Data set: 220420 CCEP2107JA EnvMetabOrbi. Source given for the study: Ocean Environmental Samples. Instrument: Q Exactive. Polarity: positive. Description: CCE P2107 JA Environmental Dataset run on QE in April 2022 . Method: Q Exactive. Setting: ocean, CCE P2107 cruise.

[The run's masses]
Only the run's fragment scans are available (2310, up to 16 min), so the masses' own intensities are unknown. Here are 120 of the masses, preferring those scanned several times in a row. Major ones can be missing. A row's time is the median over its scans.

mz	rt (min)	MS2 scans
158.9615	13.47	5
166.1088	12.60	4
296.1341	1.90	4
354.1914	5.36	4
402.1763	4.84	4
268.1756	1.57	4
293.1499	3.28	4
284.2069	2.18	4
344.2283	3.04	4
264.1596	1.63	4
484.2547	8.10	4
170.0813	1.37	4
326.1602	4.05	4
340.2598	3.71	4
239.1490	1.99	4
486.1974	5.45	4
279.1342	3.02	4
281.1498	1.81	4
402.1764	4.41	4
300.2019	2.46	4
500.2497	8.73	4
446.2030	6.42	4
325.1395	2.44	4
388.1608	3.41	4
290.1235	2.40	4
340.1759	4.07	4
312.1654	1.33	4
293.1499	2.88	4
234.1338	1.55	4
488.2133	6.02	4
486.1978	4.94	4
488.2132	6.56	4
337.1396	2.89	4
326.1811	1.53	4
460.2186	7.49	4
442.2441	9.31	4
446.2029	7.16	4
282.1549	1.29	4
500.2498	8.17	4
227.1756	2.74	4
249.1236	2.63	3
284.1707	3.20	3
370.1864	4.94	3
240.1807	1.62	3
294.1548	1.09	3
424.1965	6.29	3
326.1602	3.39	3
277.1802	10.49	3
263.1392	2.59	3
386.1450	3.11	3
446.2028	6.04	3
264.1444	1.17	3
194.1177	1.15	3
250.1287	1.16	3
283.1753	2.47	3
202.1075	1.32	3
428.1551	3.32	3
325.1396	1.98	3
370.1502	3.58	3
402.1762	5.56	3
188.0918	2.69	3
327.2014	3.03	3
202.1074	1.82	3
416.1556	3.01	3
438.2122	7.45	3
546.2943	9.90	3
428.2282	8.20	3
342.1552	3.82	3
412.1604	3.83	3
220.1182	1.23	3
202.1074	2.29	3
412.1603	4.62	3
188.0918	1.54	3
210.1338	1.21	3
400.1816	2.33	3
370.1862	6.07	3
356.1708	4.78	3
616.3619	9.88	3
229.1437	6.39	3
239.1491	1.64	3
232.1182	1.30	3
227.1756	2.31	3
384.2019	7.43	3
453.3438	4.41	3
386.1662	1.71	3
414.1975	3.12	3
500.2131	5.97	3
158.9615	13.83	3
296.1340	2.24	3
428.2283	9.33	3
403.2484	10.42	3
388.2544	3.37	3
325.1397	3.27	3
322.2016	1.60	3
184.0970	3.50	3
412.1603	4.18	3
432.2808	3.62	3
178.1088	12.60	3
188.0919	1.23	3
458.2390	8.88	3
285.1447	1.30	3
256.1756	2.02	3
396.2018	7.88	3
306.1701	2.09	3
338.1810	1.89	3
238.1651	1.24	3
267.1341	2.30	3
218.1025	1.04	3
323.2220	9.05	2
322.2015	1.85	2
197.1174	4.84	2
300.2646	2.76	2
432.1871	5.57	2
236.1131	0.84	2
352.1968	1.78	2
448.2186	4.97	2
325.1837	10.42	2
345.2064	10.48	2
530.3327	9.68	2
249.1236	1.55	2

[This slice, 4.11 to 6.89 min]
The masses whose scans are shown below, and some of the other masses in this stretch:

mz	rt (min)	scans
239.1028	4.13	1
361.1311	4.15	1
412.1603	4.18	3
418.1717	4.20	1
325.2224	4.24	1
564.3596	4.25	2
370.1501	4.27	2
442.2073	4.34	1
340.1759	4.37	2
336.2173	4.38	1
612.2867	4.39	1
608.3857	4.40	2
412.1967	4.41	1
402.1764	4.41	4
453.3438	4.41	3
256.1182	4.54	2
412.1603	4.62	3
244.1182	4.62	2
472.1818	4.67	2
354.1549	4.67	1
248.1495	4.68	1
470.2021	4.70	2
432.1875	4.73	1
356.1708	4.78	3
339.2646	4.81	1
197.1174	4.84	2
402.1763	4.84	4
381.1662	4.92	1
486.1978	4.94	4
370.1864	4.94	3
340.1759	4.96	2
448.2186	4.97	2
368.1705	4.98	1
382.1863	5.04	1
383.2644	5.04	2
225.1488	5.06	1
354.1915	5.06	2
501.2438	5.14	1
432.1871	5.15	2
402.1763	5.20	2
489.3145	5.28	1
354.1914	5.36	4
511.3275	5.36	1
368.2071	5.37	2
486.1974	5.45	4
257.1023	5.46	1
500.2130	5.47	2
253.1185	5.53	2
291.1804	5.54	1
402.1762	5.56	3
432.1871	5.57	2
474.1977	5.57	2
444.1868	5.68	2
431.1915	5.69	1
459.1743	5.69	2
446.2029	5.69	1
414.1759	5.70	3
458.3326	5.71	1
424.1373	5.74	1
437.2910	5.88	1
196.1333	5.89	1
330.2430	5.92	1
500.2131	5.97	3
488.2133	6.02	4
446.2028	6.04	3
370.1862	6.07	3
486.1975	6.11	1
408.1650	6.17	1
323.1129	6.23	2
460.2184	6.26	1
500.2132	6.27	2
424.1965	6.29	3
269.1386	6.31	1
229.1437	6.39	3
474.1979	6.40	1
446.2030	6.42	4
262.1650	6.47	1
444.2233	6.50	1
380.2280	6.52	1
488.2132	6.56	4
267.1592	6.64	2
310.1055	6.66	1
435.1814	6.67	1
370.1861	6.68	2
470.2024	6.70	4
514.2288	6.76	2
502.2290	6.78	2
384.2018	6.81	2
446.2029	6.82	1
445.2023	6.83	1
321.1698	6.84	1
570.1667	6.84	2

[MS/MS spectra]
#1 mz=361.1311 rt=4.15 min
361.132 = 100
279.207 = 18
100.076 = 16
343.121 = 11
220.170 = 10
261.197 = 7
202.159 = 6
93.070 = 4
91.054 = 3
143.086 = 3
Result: Mass differences fit H2O to 343.121. By mass alone: 143.086 C11H11+, 100.076 C5H10NO+, 93.070 C7H9+, 91.054 C7H7+.

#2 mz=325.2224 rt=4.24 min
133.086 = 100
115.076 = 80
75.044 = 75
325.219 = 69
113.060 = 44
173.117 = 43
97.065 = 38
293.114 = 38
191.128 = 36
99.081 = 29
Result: By mass alone: 133.086 C6H13O3+, 115.076 C6H11O2+, 113.060 C6H9O2+, 99.081 C6H11O+, 97.065 C6H9O+, 75.044 C3H7O2+. Candidate ion formulas, none certain: C15H33O7+ 0.47.

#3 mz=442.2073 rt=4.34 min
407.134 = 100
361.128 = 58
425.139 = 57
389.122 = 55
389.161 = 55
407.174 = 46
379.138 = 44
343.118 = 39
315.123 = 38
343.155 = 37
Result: C21H32NO9+; most likely C21H28O9 as [M+NH4]+. No structure assigned. Estimated probability 0.92.
Peaks:
m/z 389.161 C21H25O7+ (2 H2O + NH3 lost)
m/z 379.138 C19H23O8+
m/z 361.128 C19H21O7+
m/z 343.155 C20H23O5+
m/z 343.118 C19H19O6+
m/z 315.123 C18H19O5+

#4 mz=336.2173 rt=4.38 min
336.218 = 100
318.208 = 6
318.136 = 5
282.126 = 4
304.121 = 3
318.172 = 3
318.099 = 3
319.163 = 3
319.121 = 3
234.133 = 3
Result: C19H30NO4+; most likely C19H29NO4 as [M+H]+. No structure assigned.

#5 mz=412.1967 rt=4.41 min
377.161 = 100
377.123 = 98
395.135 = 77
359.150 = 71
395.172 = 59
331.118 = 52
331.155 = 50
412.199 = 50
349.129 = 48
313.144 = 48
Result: C20H30NO8+; most likely C20H26O8 as [M+NH4]+. No structure assigned. Estimated probability 0.97.
Peaks:
m/z 412.199 precursor
m/z 359.150 C20H23O6+ (2 H2O + NH3 lost)
m/z 349.129 C18H21O7+
m/z 331.155 C19H23O5+
m/z 331.118 C18H19O6+
m/z 313.144 C19H21O4+

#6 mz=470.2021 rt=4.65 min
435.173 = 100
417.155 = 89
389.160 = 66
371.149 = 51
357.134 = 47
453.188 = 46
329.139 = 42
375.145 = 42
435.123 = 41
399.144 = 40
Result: C22H32NO10+; most likely C22H28O10 as [M+NH4]+. No structure assigned. Estimated probability 0.92.
Peaks:
m/z 417.155 C22H25O8+ (2 H2O + NH3 lost)
m/z 399.144 C22H23O7+
m/z 389.160 C21H25O7+
m/z 375.145 C20H23O7+
m/z 371.149 C21H23O6+
m/z 357.134 C20H21O6+
m/z 329.139 C19H21O5+

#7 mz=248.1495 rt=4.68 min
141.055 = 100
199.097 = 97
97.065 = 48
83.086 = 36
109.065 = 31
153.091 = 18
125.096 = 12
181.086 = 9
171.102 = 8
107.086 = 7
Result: C11H22NO5+; most likely C11H18O5 as [M+NH4]+. No structure assigned. Estimated probability 0.99.
Peaks:
m/z 199.097 C10H15O4+
m/z 181.086 C10H13O3+
m/z 171.102 C9H15O3+ (C2H7NO2 lost)
m/z 153.091 C9H13O2+
m/z 125.096 C8H13O+ (C3H9NO4 lost)
m/z 109.065 C7H9O+
m/z 107.086 C8H11+
m/z 97.065 C6H9O+ (C5H13NO4 lost)
m/z 83.086 C6H11+ (C5H11NO5 lost)

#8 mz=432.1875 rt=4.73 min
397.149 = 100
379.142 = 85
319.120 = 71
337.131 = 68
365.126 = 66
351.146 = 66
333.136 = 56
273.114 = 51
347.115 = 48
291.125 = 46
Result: Best ion formula, uncertain: C19H30NO10+. This ion alone may not settle the call.

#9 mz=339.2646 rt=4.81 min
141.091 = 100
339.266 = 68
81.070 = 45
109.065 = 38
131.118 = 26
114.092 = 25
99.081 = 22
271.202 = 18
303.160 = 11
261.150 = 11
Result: Best ion formula, uncertain: C19H35N2O3+. Estimated probability 0.72.
Peaks:
m/z 339.266 precursor
m/z 271.202 C14H27N2O3+ (C5H8 lost)
m/z 141.091 C8H13O2+ (C11H22N2O lost)
m/z 131.118 C6H15N2O+
m/z 114.092 C6H12NO+
m/z 109.065 C7H9O+
m/z 99.081 C6H11O+
m/z 81.070 C6H9+

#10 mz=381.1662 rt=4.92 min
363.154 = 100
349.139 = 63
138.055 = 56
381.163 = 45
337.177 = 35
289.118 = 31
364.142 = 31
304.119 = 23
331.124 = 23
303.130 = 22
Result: The ion is C18H25N2O7+. A better scan would help confirm this.

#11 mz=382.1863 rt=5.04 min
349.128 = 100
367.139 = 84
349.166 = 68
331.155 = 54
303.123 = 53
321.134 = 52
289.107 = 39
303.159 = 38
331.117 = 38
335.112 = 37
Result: Best ion formula, uncertain: C19H28NO7+. Estimated probability 0.85.
Peaks:
m/z 321.134 C17H21O6+ (C2H7NO lost)
m/z 303.159 C18H23O4+ (CH5NO3 lost)
m/z 303.123 C17H19O5+
m/z 289.107 C16H17O5+

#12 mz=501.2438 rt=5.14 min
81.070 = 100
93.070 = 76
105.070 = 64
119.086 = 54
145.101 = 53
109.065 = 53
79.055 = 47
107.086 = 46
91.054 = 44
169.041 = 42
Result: By mass alone: 145.101 C11H13+, 119.086 C9H11+, 109.065 C7H9O+, 107.086 C8H11+, 105.070 C8H9+, 93.070 C7H9+, 91.054 C7H7+, 81.070 C6H9+, 79.055 C6H7+. Candidate ion formulas, none certain: C23H37N2O10+ 0.18.

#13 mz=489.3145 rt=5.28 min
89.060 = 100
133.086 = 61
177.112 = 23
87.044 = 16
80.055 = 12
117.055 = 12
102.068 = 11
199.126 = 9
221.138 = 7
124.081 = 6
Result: By mass alone: 133.086 C6H13O3+, 117.055 C5H9O3+, 89.060 C4H9O2+, 87.044 C4H7O2+.

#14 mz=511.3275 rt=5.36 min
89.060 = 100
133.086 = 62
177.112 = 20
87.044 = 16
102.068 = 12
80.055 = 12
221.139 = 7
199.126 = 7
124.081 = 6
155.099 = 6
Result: By mass alone: 133.086 C6H13O3+, 89.060 C4H9O2+, 87.044 C4H7O2+. Candidate ion formulas, none certain: C28H47O8+ 0.46.

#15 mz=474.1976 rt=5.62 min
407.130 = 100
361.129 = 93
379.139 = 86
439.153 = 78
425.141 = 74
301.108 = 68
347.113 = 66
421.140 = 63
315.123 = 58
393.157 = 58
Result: C21H32NO11+; most likely C21H28O11 as [M+NH4]+. No structure assigned. Estimated probability 0.90.
Peaks:
m/z 379.139 C19H23O8+
m/z 361.129 C19H21O7+
m/z 347.113 C18H19O7+
m/z 315.123 C18H19O5+

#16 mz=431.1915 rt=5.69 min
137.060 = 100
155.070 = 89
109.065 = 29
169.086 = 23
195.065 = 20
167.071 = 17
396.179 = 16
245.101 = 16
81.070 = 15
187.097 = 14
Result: C20H31O10+; most likely C20H30O10 as [M+H]+. No structure assigned. Estimated probability 0.83.
Peaks:
m/z 396.179 C20H28O8+•
m/z 195.065 C10H11O4+
m/z 187.097 C9H15O4+
m/z 169.086 C9H13O3+
m/z 167.071 C9H11O3+
m/z 155.070 C8H11O3+
m/z 137.060 C8H9O2+
m/z 109.065 C7H9O+
m/z 81.070 C6H9+

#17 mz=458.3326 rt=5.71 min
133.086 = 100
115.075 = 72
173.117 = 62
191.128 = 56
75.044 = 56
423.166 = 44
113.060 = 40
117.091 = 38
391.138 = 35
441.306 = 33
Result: C21H48NO9+; most likely C21H44O9 as [M+NH4]+. No structure assigned.

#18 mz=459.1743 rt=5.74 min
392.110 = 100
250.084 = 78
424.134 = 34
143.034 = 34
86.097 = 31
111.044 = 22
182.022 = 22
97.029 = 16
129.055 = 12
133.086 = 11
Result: By mass alone: 143.034 C6H7O4+, 133.086 C6H13O3+, 129.055 C6H9O3+, 111.044 C6H7O2+, 97.029 C5H5O2+, 86.097 C5H12N+.

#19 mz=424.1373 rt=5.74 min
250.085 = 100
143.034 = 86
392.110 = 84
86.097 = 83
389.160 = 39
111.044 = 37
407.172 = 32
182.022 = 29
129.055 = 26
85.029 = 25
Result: Best ion formula, uncertain: C18H27KNO8+. This ion alone may not settle the call. Estimated probability 0.88.
Peaks:
m/z 250.085 C11H17KNO3+ (C7H10O5 lost)
m/z 182.022 C6H9KNO3+
m/z 143.034 C6H7O4+
m/z 129.055 C6H9O3+
m/z 111.044 C6H7O2+
m/z 86.097 C5H12N+
m/z 85.029 C4H5O2+

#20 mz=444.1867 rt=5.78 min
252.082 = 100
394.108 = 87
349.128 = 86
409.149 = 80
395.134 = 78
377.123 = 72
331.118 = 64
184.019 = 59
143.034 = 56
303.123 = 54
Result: Reads as metal adduct ion. Estimated probability 0.62.

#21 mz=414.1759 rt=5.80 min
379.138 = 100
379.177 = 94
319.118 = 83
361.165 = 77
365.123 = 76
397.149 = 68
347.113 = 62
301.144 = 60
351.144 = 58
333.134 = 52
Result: C19H28NO9+; most likely C19H24O9 as [M+NH4]+. No structure assigned. Estimated probability 1.00.
Peaks:
m/z 397.149 C19H25O9+ (NH3 lost)
m/z 365.123 C18H21O8+
m/z 351.144 C18H23O7+ (CH5NO2 lost)
m/z 347.113 C18H19O7+
m/z 333.134 C18H21O6+
m/z 319.118 C17H19O6+
m/z 301.144 C18H21O4+

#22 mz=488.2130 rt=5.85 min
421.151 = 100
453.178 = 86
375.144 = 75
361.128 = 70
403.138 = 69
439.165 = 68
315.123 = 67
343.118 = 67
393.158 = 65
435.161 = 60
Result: Best ion formula, uncertain: C22H34NO11+.

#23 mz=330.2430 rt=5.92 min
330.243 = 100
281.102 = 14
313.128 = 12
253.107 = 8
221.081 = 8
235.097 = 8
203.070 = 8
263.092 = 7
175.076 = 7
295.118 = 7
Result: No annotation.

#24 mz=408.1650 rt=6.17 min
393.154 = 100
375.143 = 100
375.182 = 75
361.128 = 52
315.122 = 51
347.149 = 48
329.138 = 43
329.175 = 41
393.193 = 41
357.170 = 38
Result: Reads as metal adduct ion. Estimated probability 0.66.

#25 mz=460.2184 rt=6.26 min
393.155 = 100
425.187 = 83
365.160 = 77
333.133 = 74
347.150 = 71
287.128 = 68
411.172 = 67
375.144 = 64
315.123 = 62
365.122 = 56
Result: C21H34NO10+; most likely C21H30O10 as [M+NH4]+. No structure assigned. Estimated probability 0.87.
Peaks:
m/z 393.155 C20H25O8+
m/z 375.144 C20H23O7+
m/z 365.160 C19H25O7+
m/z 347.150 C19H23O6+
m/z 333.133 C18H21O6+
m/z 315.123 C18H19O5+

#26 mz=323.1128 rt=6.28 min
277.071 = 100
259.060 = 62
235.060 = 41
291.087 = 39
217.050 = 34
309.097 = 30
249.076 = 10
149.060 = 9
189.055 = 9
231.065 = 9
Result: C16H19O7+; most likely C16H18O7 as [M+H]+. No structure assigned. Estimated probability 0.88.
Peaks:
m/z 309.097 C15H17O7+ (CH2 lost)
m/z 291.087 C15H15O6+ (CH4O lost)
m/z 277.071 C14H13O6+ (C2H6O lost)
m/z 259.060 C14H11O5+
m/z 249.076 C13H13O5+ (C3H6O2 lost)
m/z 235.060 C12H11O5+ (C4H8O2 lost)
m/z 231.065 C13H11O4+ (C3H8O3 lost)
m/z 217.050 C12H9O4+ (C4H10O3 lost)
m/z 189.055 C11H9O3+ (C5H10O4 lost)
m/z 149.060 C9H9O2+ (C7H10O5 lost)

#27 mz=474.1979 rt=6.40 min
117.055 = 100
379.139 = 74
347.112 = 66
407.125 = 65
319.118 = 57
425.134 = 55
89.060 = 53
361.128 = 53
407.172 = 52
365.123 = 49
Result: Best ion formula, uncertain: C21H32NO11+. Estimated probability 0.75.
Peaks:
m/z 379.139 C19H23O8+
m/z 365.123 C18H21O8+
m/z 361.128 C19H21O7+
m/z 347.112 C18H19O7+
m/z 117.055 C5H9O3+
m/z 89.060 C4H9O2+

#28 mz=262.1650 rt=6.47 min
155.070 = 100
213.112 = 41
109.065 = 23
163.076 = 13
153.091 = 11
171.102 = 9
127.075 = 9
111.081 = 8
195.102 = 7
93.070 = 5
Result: C12H24NO5+; most likely C12H20O5 as [M+NH4]+. No structure assigned. Some main peaks are unassigned, so the spectrum may be mixed.

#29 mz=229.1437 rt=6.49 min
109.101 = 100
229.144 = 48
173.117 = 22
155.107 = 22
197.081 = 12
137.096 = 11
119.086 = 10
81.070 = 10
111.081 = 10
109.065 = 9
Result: C12H21O4+; most likely C12H20O4 as [M+H]+. No structure assigned. Estimated probability 0.73.
Peaks:
m/z 229.144 precursor
m/z 173.117 C9H17O3+ (C3H4O lost)
m/z 155.107 C9H15O2+ (C3H6O2 lost)
m/z 137.096 C9H13O+ (C3H8O3 lost)
m/z 119.086 C9H11+
m/z 111.081 C7H11O+ (C5H10O3 lost)
m/z 109.101 C8H13+ (C4H8O4 lost)
m/z 109.065 C7H9O+ (C5H12O3 lost)
m/z 81.070 C6H9+ (C6H12O4 lost)

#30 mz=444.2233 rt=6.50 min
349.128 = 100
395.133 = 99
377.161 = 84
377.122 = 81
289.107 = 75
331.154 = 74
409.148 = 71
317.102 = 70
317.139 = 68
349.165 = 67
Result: C21H34NO9+; most likely C21H30O9 as [M+NH4]+. No structure assigned.

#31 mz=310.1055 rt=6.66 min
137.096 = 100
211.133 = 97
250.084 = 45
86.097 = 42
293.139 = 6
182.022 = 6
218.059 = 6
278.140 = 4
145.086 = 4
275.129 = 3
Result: Mass differences fit C2H4O2 to 250.084. By mass alone: 137.096 C9H13O+, 86.097 C5H12N+.

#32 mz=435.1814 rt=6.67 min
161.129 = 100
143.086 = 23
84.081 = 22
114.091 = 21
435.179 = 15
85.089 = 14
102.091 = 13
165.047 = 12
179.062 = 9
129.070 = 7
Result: By mass alone: 161.129 C7H17N2O2+, 143.086 C11H11+, 129.070 C10H9+, 114.091 C6H12NO+, 102.091 C5H12NO+, 84.081 C5H10N+.

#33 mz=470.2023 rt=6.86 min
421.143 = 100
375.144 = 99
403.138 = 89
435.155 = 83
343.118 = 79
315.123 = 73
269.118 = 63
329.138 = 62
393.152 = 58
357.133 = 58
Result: C22H32NO10+; most likely C22H28O10 as [M+NH4]+. No structure assigned. Estimated probability 0.97.
Peaks:
m/z 403.138 C21H23O8+
m/z 375.144 C20H23O7+
m/z 357.133 C20H21O6+
m/z 343.118 C19H19O6+
m/z 329.138 C19H21O5+

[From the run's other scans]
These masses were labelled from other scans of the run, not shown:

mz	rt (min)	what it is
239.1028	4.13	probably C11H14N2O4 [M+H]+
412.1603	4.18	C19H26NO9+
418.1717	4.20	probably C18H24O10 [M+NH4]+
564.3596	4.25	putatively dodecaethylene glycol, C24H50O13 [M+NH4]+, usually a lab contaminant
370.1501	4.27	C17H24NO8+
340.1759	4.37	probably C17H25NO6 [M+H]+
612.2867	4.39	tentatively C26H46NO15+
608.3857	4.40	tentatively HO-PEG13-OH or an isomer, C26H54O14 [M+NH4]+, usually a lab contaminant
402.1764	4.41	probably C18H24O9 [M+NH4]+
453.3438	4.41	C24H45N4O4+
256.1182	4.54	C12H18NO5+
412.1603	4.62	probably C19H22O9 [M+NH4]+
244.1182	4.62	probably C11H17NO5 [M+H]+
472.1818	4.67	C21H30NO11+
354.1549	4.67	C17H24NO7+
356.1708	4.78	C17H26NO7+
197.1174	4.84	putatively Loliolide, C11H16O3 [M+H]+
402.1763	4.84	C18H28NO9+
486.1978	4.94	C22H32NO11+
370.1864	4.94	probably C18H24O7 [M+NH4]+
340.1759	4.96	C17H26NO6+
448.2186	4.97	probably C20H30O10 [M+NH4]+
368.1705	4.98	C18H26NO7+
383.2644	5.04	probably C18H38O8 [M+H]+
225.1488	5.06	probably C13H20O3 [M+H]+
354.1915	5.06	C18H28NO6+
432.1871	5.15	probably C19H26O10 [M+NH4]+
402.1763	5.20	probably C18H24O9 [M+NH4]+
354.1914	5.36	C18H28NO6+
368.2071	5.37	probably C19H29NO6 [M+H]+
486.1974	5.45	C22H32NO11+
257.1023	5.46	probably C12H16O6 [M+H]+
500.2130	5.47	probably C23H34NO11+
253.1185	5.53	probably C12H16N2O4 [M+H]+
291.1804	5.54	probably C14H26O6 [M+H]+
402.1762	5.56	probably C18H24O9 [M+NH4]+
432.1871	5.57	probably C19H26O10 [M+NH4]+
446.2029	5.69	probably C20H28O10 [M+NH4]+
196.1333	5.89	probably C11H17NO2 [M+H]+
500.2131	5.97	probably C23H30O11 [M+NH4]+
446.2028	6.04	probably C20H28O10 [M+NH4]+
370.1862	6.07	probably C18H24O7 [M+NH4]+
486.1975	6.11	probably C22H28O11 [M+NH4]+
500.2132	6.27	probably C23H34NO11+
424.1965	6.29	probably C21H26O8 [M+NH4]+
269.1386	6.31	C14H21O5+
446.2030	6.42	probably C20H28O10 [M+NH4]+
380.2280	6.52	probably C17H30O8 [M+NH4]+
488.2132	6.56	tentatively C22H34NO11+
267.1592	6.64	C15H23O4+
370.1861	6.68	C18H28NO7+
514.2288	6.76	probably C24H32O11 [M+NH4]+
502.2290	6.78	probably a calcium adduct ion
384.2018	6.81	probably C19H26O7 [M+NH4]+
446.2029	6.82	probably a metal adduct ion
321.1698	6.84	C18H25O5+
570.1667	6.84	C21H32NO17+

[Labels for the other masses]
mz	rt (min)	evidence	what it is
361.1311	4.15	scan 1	unknown
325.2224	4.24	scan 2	unknown
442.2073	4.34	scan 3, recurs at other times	probably C21H28O9 [M+NH4]+ (perhaps background, or a peak's tail)
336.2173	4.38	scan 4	probably C19H29NO4 [M+H]+
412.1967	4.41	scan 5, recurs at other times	probably C20H26O8 [M+NH4]+ (perhaps background, or a peak's tail)
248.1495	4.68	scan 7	probably C11H18O5 [M+NH4]+
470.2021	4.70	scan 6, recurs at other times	probably C22H28O10 [M+NH4]+ (perhaps background, or a peak's tail)
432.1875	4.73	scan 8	tentatively C19H30NO10+
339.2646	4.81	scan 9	tentatively C19H35N2O3+
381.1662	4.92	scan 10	probably C18H25N2O7+
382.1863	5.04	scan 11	tentatively C19H28NO7+
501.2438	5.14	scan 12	unknown
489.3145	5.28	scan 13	unknown
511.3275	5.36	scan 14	unknown
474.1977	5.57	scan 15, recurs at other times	probably C21H28O11 [M+NH4]+ (perhaps background, or a peak's tail)
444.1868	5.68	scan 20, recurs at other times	probably a metal adduct ion (perhaps background, or a peak's tail)
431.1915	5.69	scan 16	probably C20H30O10 [M+H]+
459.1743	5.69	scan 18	unknown
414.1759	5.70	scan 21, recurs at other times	probably C19H24O9 [M+NH4]+ (perhaps background, or a peak's tail)
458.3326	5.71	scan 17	probably C21H44O9 [M+NH4]+
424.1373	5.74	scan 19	tentatively C18H27KNO8+
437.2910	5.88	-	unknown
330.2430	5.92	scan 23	unknown
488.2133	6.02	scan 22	tentatively C22H34NO11+
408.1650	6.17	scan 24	probably a metal adduct ion
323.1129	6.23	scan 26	probably C16H18O7 [M+H]+
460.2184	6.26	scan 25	probably C21H30O10 [M+NH4]+
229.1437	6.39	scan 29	probably C12H20O4 [M+H]+
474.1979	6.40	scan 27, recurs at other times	tentatively C21H32NO11+ (perhaps background, or a peak's tail)
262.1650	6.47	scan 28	probably C12H20O5 [M+NH4]+ (the spectrum may be mixed)
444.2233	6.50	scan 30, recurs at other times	probably C21H30O9 [M+NH4]+ (perhaps background, or a peak's tail)
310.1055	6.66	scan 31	unknown
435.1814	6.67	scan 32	unknown
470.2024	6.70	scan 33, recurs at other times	probably C22H28O10 [M+NH4]+ (perhaps background, or a peak's tail)
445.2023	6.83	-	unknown